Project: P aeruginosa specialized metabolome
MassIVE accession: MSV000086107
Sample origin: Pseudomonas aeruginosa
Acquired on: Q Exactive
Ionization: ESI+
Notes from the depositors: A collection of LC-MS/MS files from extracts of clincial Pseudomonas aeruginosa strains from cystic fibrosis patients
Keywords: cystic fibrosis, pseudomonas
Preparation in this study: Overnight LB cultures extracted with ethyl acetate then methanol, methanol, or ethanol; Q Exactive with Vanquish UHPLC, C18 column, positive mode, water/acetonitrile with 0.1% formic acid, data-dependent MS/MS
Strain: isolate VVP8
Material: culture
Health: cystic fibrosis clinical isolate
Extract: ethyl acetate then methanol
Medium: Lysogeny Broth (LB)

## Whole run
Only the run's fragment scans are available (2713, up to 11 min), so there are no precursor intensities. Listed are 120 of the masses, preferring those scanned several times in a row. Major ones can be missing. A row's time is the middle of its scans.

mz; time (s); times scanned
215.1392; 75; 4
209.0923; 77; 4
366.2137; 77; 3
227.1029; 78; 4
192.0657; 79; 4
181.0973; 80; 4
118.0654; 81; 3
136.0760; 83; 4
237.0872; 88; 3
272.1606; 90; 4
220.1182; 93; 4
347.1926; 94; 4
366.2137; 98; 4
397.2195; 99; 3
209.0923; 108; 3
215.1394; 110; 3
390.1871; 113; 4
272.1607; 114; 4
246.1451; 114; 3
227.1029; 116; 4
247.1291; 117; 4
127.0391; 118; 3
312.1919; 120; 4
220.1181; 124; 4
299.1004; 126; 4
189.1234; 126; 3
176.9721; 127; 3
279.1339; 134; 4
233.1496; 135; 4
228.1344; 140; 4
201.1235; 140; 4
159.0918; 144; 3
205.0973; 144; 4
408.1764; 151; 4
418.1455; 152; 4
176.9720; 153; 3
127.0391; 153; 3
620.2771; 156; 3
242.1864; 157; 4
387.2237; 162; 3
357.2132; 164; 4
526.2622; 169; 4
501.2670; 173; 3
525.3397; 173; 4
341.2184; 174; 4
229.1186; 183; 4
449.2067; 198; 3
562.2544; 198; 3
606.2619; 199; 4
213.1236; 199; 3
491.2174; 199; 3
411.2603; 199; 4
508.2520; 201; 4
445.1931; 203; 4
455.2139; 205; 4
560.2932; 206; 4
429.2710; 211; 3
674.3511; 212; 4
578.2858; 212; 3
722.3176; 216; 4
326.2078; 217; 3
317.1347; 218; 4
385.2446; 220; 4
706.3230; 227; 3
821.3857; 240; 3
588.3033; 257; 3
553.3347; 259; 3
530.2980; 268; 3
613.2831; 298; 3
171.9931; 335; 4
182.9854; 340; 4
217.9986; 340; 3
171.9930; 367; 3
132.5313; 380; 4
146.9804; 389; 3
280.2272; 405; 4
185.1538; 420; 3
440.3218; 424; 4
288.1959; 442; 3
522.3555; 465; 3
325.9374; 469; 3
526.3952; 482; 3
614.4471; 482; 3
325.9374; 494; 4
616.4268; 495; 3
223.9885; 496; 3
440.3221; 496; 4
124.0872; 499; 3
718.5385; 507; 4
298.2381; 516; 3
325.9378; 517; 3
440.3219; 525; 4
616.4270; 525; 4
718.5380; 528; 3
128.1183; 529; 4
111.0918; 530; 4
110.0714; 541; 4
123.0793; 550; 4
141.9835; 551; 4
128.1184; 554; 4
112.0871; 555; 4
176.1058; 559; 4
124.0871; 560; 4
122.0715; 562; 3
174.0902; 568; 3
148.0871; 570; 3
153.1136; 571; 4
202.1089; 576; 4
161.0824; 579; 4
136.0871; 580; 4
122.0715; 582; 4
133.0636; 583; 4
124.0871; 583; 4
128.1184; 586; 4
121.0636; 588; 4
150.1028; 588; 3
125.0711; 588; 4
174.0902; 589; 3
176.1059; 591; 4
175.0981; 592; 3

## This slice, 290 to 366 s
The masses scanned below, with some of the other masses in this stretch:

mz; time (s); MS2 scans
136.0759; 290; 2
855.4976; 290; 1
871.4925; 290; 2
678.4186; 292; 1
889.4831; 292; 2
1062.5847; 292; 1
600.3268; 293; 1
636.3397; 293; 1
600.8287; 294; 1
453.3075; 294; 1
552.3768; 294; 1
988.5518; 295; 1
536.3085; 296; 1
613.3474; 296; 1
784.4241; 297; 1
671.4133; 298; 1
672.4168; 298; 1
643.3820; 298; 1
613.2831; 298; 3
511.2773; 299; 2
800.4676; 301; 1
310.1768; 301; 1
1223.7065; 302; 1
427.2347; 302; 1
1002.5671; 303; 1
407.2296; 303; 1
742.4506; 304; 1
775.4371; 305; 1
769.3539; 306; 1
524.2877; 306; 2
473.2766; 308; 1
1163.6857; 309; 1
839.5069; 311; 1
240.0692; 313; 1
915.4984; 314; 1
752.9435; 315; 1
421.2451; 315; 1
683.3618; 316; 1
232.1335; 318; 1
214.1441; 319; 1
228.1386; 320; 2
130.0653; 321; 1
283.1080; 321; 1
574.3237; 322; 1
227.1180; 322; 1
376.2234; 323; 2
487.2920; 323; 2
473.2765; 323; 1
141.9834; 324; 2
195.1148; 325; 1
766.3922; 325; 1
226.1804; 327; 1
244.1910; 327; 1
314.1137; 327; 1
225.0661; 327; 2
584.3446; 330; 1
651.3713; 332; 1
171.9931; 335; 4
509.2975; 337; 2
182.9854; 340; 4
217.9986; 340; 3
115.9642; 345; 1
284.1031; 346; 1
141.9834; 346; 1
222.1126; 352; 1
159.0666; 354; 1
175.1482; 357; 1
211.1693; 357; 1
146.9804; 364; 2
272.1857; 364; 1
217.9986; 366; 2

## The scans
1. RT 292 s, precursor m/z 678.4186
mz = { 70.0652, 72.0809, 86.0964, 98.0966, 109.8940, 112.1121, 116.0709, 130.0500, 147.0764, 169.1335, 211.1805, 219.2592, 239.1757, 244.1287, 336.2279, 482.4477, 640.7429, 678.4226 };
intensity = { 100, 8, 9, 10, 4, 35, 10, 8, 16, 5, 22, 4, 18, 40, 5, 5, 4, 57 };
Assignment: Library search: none. No formula scored well. By mass alone: 169.1335 C9H17N2O+, 147.0764 C5H11N2O3+, 130.0500 C5H8NO3+, 116.0709 C5H10NO2+, 112.1121 C7H14N+, 98.0966 C6H12N+, 86.0964 C5H12N+, 72.0809 C4H10N+, 70.0652 C4H8N+.

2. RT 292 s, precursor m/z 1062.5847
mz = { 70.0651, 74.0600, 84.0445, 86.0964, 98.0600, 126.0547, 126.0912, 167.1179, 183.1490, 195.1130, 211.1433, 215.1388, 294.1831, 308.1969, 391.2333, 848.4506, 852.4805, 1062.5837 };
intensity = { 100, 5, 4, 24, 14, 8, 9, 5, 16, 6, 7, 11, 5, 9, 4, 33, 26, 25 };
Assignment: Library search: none. No formula scored well. By mass alone: 167.1179 C9H15N2O+, 126.0912 C7H12NO+, 126.0547 C6H8NO2+, 98.0600 C5H8NO+, 86.0964 C5H12N+, 70.0651 C4H8N+.

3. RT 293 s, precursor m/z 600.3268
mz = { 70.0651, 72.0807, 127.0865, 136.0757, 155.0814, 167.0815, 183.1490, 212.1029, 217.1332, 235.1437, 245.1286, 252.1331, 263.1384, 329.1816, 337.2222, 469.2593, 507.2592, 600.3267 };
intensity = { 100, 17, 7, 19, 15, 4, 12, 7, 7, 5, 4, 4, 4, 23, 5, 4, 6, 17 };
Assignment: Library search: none. No formula scored well. By mass alone: 155.0814 C7H11N2O2+, 136.0757 C8H10NO+, 127.0865 C6H11N2O+, 72.0807 C4H10N+, 70.0651 C4H8N+.

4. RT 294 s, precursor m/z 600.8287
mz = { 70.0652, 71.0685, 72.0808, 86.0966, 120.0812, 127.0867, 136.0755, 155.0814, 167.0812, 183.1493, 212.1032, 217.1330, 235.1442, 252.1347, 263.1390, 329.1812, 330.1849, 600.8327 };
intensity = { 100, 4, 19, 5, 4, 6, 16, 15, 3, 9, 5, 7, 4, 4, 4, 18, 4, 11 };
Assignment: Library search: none. No formula scored well. By mass alone: 155.0814 C7H11N2O2+, 136.0755 C8H10NO+, 127.0867 C6H11N2O+, 86.0966 C5H12N+, 72.0808 C4H10N+, 70.0652 C4H8N+.

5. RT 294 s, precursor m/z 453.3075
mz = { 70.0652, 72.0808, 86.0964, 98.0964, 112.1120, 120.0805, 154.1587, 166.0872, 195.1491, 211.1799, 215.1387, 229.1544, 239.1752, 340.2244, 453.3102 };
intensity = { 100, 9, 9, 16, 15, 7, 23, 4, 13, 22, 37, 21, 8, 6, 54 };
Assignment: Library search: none. Tentative formulas, best first: C23H41N4O5+ 0.68. The first would be C23H40N4O5 as [M+H]+. Assuming C23H41N4O5+: assigned product ions: 239.1752 C13H23N2O2+, 229.1544 C11H21N2O3+, 215.1387 C10H19N2O3+, 211.1799 C12H23N2O+, 195.1491 C11H19N2O+, 166.0872 C9H12NO2+, 154.1587 C10H20N+, 120.0805 C8H10N+, 112.1120 C7H14N+, 98.0964 C6H12N+, 86.0964 C5H12N+, 72.0808 C4H10N+, 70.0652 C4H8N+.

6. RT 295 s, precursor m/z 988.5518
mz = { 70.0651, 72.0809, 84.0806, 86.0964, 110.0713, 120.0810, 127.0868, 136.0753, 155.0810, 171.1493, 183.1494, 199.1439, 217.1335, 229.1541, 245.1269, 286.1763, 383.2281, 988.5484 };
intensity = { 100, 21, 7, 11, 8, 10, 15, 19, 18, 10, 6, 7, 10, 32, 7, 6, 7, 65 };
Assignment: Likely formula C51H73N9O11 ([M+H]+, ion C51H74N9O11+). Class: Carboxylic acids and derivatives.
Peaks:
988.5484: C51H74N9O11+ (precursor)
286.1763: C13H24N3O4+
229.1541: C11H21N2O3+
217.1335: C13H17N2O+
199.1439: C10H19N2O2+
183.1494: C10H19N2O+
171.1493: C9H19N2O+
155.0810: C7H11N2O2+
136.0753: C8H10NO+
127.0868: C6H11N2O+
120.0810: C8H10N+
110.0713: C5H8N3+
86.0964: C5H12N+
84.0806: C5H10N+
72.0809: C4H10N+
70.0651: C4H8N+

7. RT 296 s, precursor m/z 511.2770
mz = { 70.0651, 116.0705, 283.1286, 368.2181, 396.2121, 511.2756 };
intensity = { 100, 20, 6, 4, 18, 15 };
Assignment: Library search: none. Tentative formulas, best first: C24H39N4O8+ 0.39. By mass alone: 116.0705 C5H10NO2+, 70.0651 C4H8N+.

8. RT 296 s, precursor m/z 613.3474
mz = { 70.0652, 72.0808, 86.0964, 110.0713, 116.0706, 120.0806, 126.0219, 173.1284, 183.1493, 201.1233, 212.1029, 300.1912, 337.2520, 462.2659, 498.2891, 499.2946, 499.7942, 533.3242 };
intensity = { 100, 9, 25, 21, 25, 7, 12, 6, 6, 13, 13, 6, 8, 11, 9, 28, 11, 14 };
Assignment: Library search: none. No formula scored well. By mass alone: 173.1284 C8H17N2O2+, 120.0806 C8H10N+, 116.0706 C5H10NO2+, 110.0713 C5H8N3+, 86.0964 C5H12N+, 72.0808 C4H10N+, 70.0652 C4H8N+.

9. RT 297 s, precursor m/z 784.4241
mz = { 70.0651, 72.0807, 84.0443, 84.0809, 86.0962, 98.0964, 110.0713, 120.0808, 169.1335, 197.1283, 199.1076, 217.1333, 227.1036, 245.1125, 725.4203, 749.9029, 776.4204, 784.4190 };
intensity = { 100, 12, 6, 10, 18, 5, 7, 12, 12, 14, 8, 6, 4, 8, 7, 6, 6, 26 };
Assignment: Ion formula probably C39H58N7O10+. The call may need more than this one scan.
Peaks:
784.4190: C39H58N7O10+ (precursor)
725.4203: C38H57N6O8+ loss of CHNO2
245.1125: C10H17N2O5+
227.1036: C11H11N6+
217.1333: C13H17N2O+
199.1076: C9H15N2O3+
197.1283: C10H17N2O2+
169.1335: C9H17N2O+
120.0808: C8H10N+
110.0713: C5H8N3+
98.0964: C6H12N+
86.0962: C5H12N+
84.0809: C5H10N+
84.0443: C4H6NO+
72.0807: C4H10N+
70.0651: C4H8N+

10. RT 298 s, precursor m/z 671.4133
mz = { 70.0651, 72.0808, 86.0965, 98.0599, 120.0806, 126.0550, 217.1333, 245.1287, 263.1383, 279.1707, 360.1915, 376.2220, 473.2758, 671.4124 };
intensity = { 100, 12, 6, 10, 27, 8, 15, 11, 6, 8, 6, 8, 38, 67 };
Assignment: Tentatively CC(C)CC(NC(=O)C(Cc1ccccc1)NC(=O)C1CCCN1C(=O)C1CCCN1C(=O)C(NC(=O)C(N)C(C)C)C(C)C)C(=O)O or a related isomer (C35H54N6O7, [M+H]+).
Peaks:
671.4124: C35H55N6O7+ (precursor)
473.2758: C25H37N4O5+
376.2220: C20H30N3O4+
360.1915: C19H26N3O4+
279.1707: C15H23N2O3+
263.1383: C14H19N2O3+
245.1287: C14H17N2O2+
217.1333: C13H17N2O+
126.0550: C6H8NO2+
120.0806: C8H10N+
98.0599: C5H8NO+
86.0965: C5H12N+
72.0808: C4H10N+
70.0651: C4H8N+

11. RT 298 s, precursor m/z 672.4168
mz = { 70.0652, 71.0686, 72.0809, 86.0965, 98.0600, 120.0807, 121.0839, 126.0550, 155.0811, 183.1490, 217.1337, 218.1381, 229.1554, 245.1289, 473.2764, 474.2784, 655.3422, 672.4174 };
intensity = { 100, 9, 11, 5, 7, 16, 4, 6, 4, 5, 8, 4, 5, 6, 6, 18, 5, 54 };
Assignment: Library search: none. No formula scored well. By mass alone: 126.0550 C6H8NO2+, 120.0807 C8H10N+, 98.0600 C5H8NO+, 86.0965 C5H12N+, 72.0809 C4H10N+, 70.0652 C4H8N+.

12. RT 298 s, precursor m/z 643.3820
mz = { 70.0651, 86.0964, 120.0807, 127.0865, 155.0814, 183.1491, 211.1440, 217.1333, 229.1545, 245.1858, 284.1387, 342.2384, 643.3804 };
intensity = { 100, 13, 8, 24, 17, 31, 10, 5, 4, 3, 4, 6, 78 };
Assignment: Likely formula C33H50N6O7 ([M+H]+, ion C33H51N6O7+).
Peaks:
643.3804: C33H51N6O7+ (precursor)
342.2384: C17H32N3O4+
217.1333: C13H17N2O+
211.1440: C11H19N2O2+
183.1491: C10H19N2O+
155.0814: C7H11N2O2+
127.0865: C6H11N2O+
120.0807: C8H10N+
86.0964: C5H12N+
70.0651: C4H8N+
Possible structures for C33H50N6O7 [M+H]+ (probability):
CCC(C)C(NC(=O)C(NC(=O)C1CCCN1C(=O)C(Cc1ccccc1)NC(=O)C1CCCN1C(=O)CN)C(C)CC)C(=O)O (20%)
CCC(C)C(NC(=O)C1CCCN1C(=O)C(Cc1ccccc1)NC(=O)C1CCCN1C(=O)CN)C(=O)NC(CC(C)C)C(=O)O (8%)
none of these (72%)

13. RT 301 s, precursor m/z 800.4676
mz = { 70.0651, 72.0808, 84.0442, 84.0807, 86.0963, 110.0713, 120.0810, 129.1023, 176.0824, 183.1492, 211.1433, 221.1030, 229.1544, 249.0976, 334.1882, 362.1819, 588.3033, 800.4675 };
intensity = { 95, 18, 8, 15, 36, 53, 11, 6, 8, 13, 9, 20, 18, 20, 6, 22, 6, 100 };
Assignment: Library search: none. No formula scored well. By mass alone: 129.1023 C6H13N2O+, 120.0810 C8H10N+, 110.0713 C5H8N3+, 86.0963 C5H12N+, 84.0807 C5H10N+, 84.0442 C4H6NO+, 72.0808 C4H10N+, 70.0651 C4H8N+.

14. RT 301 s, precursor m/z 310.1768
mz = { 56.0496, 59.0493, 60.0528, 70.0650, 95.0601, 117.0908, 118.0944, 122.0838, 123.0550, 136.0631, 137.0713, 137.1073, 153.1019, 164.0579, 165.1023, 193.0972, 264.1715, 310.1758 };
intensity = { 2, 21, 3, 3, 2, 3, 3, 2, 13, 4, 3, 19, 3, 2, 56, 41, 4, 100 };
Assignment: Likely formula C15H23N3O4 ([M+H]+, ion C15H24N3O4+).
Peaks:
310.1758: C15H24N3O4+ (precursor)
264.1715: C14H22N3O2+ loss of CH2O2
193.0972: C10H13N2O2+
165.1023: C9H13N2O+
153.1019: C8H13N2O+
137.1073: C8H13N2+
137.0713: C7H9N2O+
123.0550: C6H7N2O+
117.0908: C6H13O2+
95.0601: C5H7N2+
70.0650: C4H8N+
59.0493: C3H7O+
56.0496: C3H6N+

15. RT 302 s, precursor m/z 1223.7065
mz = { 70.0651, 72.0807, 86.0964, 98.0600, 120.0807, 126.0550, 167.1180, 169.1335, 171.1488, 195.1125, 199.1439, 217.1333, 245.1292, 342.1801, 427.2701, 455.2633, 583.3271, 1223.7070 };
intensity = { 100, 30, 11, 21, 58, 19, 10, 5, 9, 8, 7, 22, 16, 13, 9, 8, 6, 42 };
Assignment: Ion formula probably C60H95N12O15+.
Peaks:
1223.7070: C60H95N12O15+ (precursor)
245.1292: C14H17N2O2+
217.1333: C13H17N2O+
199.1439: C10H19N2O2+
195.1125: C10H15N2O2+
171.1488: C9H19N2O+
169.1335: C9H17N2O+
167.1180: C9H15N2O+
126.0550: C6H8NO2+
120.0807: C8H10N+
98.0600: C5H8NO+
86.0964: C5H12N+
72.0807: C4H10N+
70.0651: C4H8N+

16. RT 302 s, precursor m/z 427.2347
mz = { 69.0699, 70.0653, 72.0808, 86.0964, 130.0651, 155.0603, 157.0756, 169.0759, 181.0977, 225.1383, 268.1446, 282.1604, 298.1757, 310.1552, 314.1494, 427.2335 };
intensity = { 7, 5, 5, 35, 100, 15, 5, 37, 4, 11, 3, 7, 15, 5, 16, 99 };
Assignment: Ion formula probably C23H31N4O4+.
Peaks:
427.2335: C23H31N4O4+ (precursor)
314.1494: C17H20N3O3+
310.1552: C18H20N3O2+
298.1757: C14H24N3O4+
282.1604: C17H20N3O+
225.1383: C15H17N2+
169.0759: C11H9N2+
157.0756: C10H9N2+
155.0603: C10H7N2+
130.0651: C9H8N+
86.0964: C5H12N+
72.0808: C4H10N+
70.0653: C4H8N+
69.0699: C5H9+

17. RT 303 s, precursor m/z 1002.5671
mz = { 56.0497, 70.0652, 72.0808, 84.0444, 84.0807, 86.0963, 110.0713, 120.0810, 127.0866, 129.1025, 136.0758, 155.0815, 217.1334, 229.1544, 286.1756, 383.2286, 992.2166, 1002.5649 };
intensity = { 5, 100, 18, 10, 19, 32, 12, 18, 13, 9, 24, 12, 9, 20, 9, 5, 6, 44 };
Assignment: Ion formula probably C52H76N9O11+.
Peaks:
1002.5649: C52H76N9O11+ (precursor)
286.1756: C13H24N3O4+
229.1544: C11H21N2O3+
217.1334: C13H17N2O+
155.0815: C7H11N2O2+
136.0758: C8H10NO+
129.1025: C6H13N2O+
127.0866: C6H11N2O+
120.0810: C8H10N+
110.0713: C5H8N3+
86.0963: C5H12N+
84.0807: C5H10N+
84.0444: C4H6NO+
72.0808: C4H10N+
70.0652: C4H8N+
56.0497: C3H6N+

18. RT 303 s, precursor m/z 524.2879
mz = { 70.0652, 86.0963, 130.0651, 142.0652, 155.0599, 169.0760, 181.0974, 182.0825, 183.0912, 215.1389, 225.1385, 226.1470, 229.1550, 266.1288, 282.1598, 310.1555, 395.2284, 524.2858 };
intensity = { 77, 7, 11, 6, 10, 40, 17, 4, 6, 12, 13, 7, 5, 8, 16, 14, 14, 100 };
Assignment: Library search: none. No formula scored well. By mass alone: 142.0652 C10H8N+, 130.0651 C9H8N+, 86.0963 C5H12N+, 70.0652 C4H8N+.

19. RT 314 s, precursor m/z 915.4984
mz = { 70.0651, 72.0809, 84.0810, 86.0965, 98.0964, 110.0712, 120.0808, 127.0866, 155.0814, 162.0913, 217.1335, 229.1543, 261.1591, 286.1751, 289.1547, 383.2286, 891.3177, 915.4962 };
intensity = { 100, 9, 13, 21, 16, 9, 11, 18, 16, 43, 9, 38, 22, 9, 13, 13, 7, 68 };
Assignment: Likely formula C48H66N8O10 ([M+H]+, ion C48H67N8O10+).
Peaks:
915.4962: C48H67N8O10+ (precursor)
289.1547: C16H21N2O3+
286.1751: C13H24N3O4+
261.1591: C15H21N2O2+
229.1543: C11H21N2O3+
217.1335: C13H17N2O+
162.0913: C10H12NO+
155.0814: C7H11N2O2+
127.0866: C6H11N2O+
120.0808: C8H10N+
110.0712: C5H8N3+
98.0964: C6H12N+
86.0965: C5H12N+
84.0810: C5H10N+
72.0809: C4H10N+
70.0651: C4H8N+

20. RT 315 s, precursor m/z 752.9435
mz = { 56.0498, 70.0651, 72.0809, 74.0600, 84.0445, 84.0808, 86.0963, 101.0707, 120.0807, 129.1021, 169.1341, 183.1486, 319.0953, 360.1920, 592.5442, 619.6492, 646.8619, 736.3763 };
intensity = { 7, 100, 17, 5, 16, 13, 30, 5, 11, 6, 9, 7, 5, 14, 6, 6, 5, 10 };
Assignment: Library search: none. No formula scored well. By mass alone: 169.1341 C9H17N2O+, 129.1021 C6H13N2O+, 120.0807 C8H10N+, 101.0707 C4H9N2O+, 86.0963 C5H12N+, 84.0808 C5H10N+, 84.0445 C4H6NO+, 74.0600 C3H8NO+, 72.0809 C4H10N+, 70.0651 C4H8N+, 56.0498 C3H6N+.

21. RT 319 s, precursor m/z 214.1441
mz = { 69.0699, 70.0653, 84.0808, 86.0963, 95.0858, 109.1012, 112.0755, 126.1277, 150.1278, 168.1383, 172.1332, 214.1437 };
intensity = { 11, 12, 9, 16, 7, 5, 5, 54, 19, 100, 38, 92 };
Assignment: Likely formula C11H19NO3 ([M+H]+, ion C11H20NO3+).
Peaks:
214.1437: C11H20NO3+ (precursor)
172.1332: C9H18NO2+ loss of C2H2O
168.1383: C10H18NO+ loss of CH2O2
150.1278: C10H16N+ loss of CH2O2 + H2O
126.1277: C8H16N+ loss of C3H4O3
112.0755: C6H10NO+
109.1012: C8H13+
95.0858: C7H11+
86.0963: C5H12N+
84.0808: C5H10N+
70.0653: C4H8N+
69.0699: C5H9+
Possible structures for C11H19NO3 [M+H]+ (probability):
4-methyl-2-[[(Z)-4-oxopent-2-en-2-yl]amino]pentanoic acid, CC(=O)C=C(C)NC(CC(C)C)C(=O)O (30%)
CCC(C)C(NC(C)=CC(C)=O)C(=O)O (in silico) (3%)
none of these (67%)

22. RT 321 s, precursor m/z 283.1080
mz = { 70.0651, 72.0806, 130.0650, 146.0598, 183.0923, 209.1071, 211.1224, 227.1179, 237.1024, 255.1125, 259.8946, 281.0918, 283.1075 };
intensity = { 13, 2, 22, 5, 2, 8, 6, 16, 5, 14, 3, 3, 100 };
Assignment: Composition C16H15N2O3+; not identified further.
Peaks:
283.1075: C16H15N2O3+ (precursor)
255.1125: C15H15N2O2+ loss of CO
237.1024: C15H13N2O+ loss of CH2O2
227.1179: C14H15N2O+ loss of C2O2
211.1224: C14H15N2+ loss of C2O3
209.1071: C14H13N2+ loss of C2H2O3
183.0923: C12H11N2+
146.0598: C9H8NO+
130.0650: C9H8N+
70.0651: C4H8N+

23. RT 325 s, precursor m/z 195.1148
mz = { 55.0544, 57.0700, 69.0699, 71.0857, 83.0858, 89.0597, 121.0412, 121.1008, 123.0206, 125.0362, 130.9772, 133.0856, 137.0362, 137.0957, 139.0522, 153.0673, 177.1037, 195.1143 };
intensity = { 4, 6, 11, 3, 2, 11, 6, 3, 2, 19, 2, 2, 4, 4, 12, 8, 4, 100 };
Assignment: Likely formula C8H19O3P ([M+H]+, ion C8H20O3P+).
Peaks:
195.1143: C8H20O3P+ (precursor)
153.0673: C5H14O3P+ loss of C3H6
139.0522: C4H12O3P+ loss of C4H8
137.0362: C4H10O3P+ loss of C4H10
125.0362: C3H10O3P+ loss of C5H10
123.0206: C3H8O3P+ loss of C5H12
83.0858: C6H11+
71.0857: C5H11+
69.0699: C5H9+
57.0700: C4H9+
55.0544: C4H7+
Possible structures for C8H19O3P [M+H]+ (probability):
Octylphosphonic acid, CCCCCCCCP(=O)(O)O (26%)
none of these (74%)

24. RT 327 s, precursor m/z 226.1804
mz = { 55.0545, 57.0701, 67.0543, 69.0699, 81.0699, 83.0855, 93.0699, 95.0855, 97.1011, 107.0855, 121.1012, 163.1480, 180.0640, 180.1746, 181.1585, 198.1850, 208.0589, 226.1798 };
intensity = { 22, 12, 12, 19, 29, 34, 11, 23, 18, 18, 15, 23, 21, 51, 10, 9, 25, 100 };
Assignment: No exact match. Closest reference: FA 13:1;O2 ([M+H-H2O]+ 227.1642), shifted by -0.9840 (+HN -O). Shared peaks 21, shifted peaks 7. That gives C13H24NO2+. Suggests O replaced by NH (such as acid to amide). The scaffold is a hypothesis.
Peaks:
226.1798: C13H24NO2+ (precursor)
181.1585: C12H21O+ loss of CH3NO
180.1746: C12H22N+ loss of CH2O2
163.1480: C12H19+ loss of CH5NO2
121.1012: C9H13+
107.0855: C8H11+
97.1011: C7H13+
95.0855: C7H11+
93.0699: C7H9+
83.0855: C6H11+
81.0699: C6H9+
69.0699: C5H9+
67.0543: C5H7+
57.0701: C4H9+
55.0545: C4H7+

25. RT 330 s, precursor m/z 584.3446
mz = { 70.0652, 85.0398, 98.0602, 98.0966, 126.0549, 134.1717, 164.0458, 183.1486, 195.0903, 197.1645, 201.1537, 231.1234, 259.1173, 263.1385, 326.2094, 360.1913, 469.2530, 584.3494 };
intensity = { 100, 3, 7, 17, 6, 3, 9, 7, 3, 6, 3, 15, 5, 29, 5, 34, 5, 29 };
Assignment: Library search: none. Tentative formulas, best first: C27H52N3NaO7P+ 0.43. By mass alone: 126.0549 C6H8NO2+, 98.0966 C6H12N+, 98.0602 C5H8NO+, 70.0652 C4H8N+.

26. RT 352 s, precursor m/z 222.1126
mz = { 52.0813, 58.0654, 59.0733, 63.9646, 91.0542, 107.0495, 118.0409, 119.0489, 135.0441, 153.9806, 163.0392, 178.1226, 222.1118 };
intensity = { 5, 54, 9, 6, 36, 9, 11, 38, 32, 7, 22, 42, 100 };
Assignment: Composition C12H16NO3+; not identified further.
Peaks:
222.1118: C12H16NO3+ (precursor)
178.1226: C11H16NO+ loss of CO2
163.0392: C9H7O3+ loss of C3H9N
135.0441: C8H7O2+ loss of C4H9NO
119.0489: C8H7O+
118.0409: C8H6O+•
107.0495: C7H7O+
91.0542: C7H7+
58.0654: C3H8N+

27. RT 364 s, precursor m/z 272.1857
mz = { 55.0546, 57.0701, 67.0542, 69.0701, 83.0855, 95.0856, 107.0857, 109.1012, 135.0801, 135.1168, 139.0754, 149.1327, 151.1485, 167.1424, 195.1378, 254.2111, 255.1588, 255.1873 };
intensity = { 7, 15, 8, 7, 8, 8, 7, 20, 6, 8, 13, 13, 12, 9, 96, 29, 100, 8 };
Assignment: Composition C14H26NO4+; not identified further.
Peaks:
255.1588: C14H23O4+ loss of NH3
195.1378: C12H19O2+ loss of C2H7NO2
167.1424: C11H19O+
151.1485: C11H19+
149.1327: C11H17+
139.0754: C8H11O2+
135.1168: C10H15+
135.0801: C9H11O+
109.1012: C8H13+
107.0857: C8H11+
95.0856: C7H11+
83.0855: C6H11+
69.0701: C5H9+
67.0542: C5H7+
57.0701: C4H9+
55.0546: C4H7+

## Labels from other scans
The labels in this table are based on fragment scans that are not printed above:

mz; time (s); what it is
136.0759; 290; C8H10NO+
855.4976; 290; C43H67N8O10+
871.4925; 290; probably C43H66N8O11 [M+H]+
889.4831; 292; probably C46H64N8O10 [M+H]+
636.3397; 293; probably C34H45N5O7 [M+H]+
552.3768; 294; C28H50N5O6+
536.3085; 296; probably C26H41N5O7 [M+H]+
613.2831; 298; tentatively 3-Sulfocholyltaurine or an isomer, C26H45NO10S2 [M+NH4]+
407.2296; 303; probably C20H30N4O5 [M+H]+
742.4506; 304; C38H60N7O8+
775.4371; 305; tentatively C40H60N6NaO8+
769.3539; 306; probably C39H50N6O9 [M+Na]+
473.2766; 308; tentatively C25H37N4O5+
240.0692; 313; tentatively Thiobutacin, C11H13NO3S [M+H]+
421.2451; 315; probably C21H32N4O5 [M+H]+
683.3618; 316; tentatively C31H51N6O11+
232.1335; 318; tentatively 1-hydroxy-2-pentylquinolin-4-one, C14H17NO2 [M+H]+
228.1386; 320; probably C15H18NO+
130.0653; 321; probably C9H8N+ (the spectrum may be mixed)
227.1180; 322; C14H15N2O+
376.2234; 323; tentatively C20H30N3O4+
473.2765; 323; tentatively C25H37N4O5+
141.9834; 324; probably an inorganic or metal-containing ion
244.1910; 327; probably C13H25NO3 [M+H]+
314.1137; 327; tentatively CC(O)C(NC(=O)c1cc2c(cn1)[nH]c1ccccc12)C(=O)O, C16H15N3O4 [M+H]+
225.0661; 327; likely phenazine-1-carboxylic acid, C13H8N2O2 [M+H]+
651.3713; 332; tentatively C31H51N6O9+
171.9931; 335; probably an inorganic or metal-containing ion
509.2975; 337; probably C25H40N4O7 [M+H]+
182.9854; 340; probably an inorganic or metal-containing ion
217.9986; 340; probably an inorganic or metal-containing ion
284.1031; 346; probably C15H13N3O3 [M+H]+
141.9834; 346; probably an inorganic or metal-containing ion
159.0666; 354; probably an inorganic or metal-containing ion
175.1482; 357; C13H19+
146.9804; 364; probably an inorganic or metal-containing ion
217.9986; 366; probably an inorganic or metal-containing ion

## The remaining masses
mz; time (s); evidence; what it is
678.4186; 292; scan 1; unassigned
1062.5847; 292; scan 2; unassigned
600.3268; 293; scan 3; unassigned
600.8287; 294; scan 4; unassigned
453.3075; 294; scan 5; unassigned
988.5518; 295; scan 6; probably C51H73N9O11 [M+H]+
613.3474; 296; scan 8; unassigned
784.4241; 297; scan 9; tentatively C39H58N7O10+
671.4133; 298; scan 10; tentatively CC(C)CC(NC(=O)C(Cc1ccccc1)NC(=O)C1CCCN1C(=O)C1CCCN1C(=O)C(NC(=O)C(N)C(C)C)C(C)C)C(=O)O or an isomer, C35H54N6O7 [M+H]+
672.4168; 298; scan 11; unassigned
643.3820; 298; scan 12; probably C33H50N6O7 [M+H]+
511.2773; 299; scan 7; unassigned
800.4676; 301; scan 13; unassigned
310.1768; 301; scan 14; probably C15H23N3O4 [M+H]+
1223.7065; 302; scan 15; tentatively C60H95N12O15+
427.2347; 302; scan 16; tentatively C23H31N4O4+
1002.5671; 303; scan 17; tentatively C52H76N9O11+
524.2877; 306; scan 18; unassigned
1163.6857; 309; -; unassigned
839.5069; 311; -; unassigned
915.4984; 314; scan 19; probably C48H66N8O10 [M+H]+
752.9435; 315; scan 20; unassigned
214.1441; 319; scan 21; probably C11H19NO3 [M+H]+
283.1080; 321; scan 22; C16H15N2O3+
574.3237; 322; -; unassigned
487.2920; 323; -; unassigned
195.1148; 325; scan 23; probably C8H19O3P [M+H]+
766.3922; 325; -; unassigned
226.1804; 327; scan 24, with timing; probably [M+H-H2O]+ of the molecule that gives 244.1910 (C13H25NO3)
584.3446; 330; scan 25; unassigned
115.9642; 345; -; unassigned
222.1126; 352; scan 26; C12H16NO3+
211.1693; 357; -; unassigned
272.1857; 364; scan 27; C14H26NO4+

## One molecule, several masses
- At 327 s, 2 masses probably come from one molecule, C13H25NO3: 244.1910 [M+H]+ and 226.1804 [M+H-H2O]+.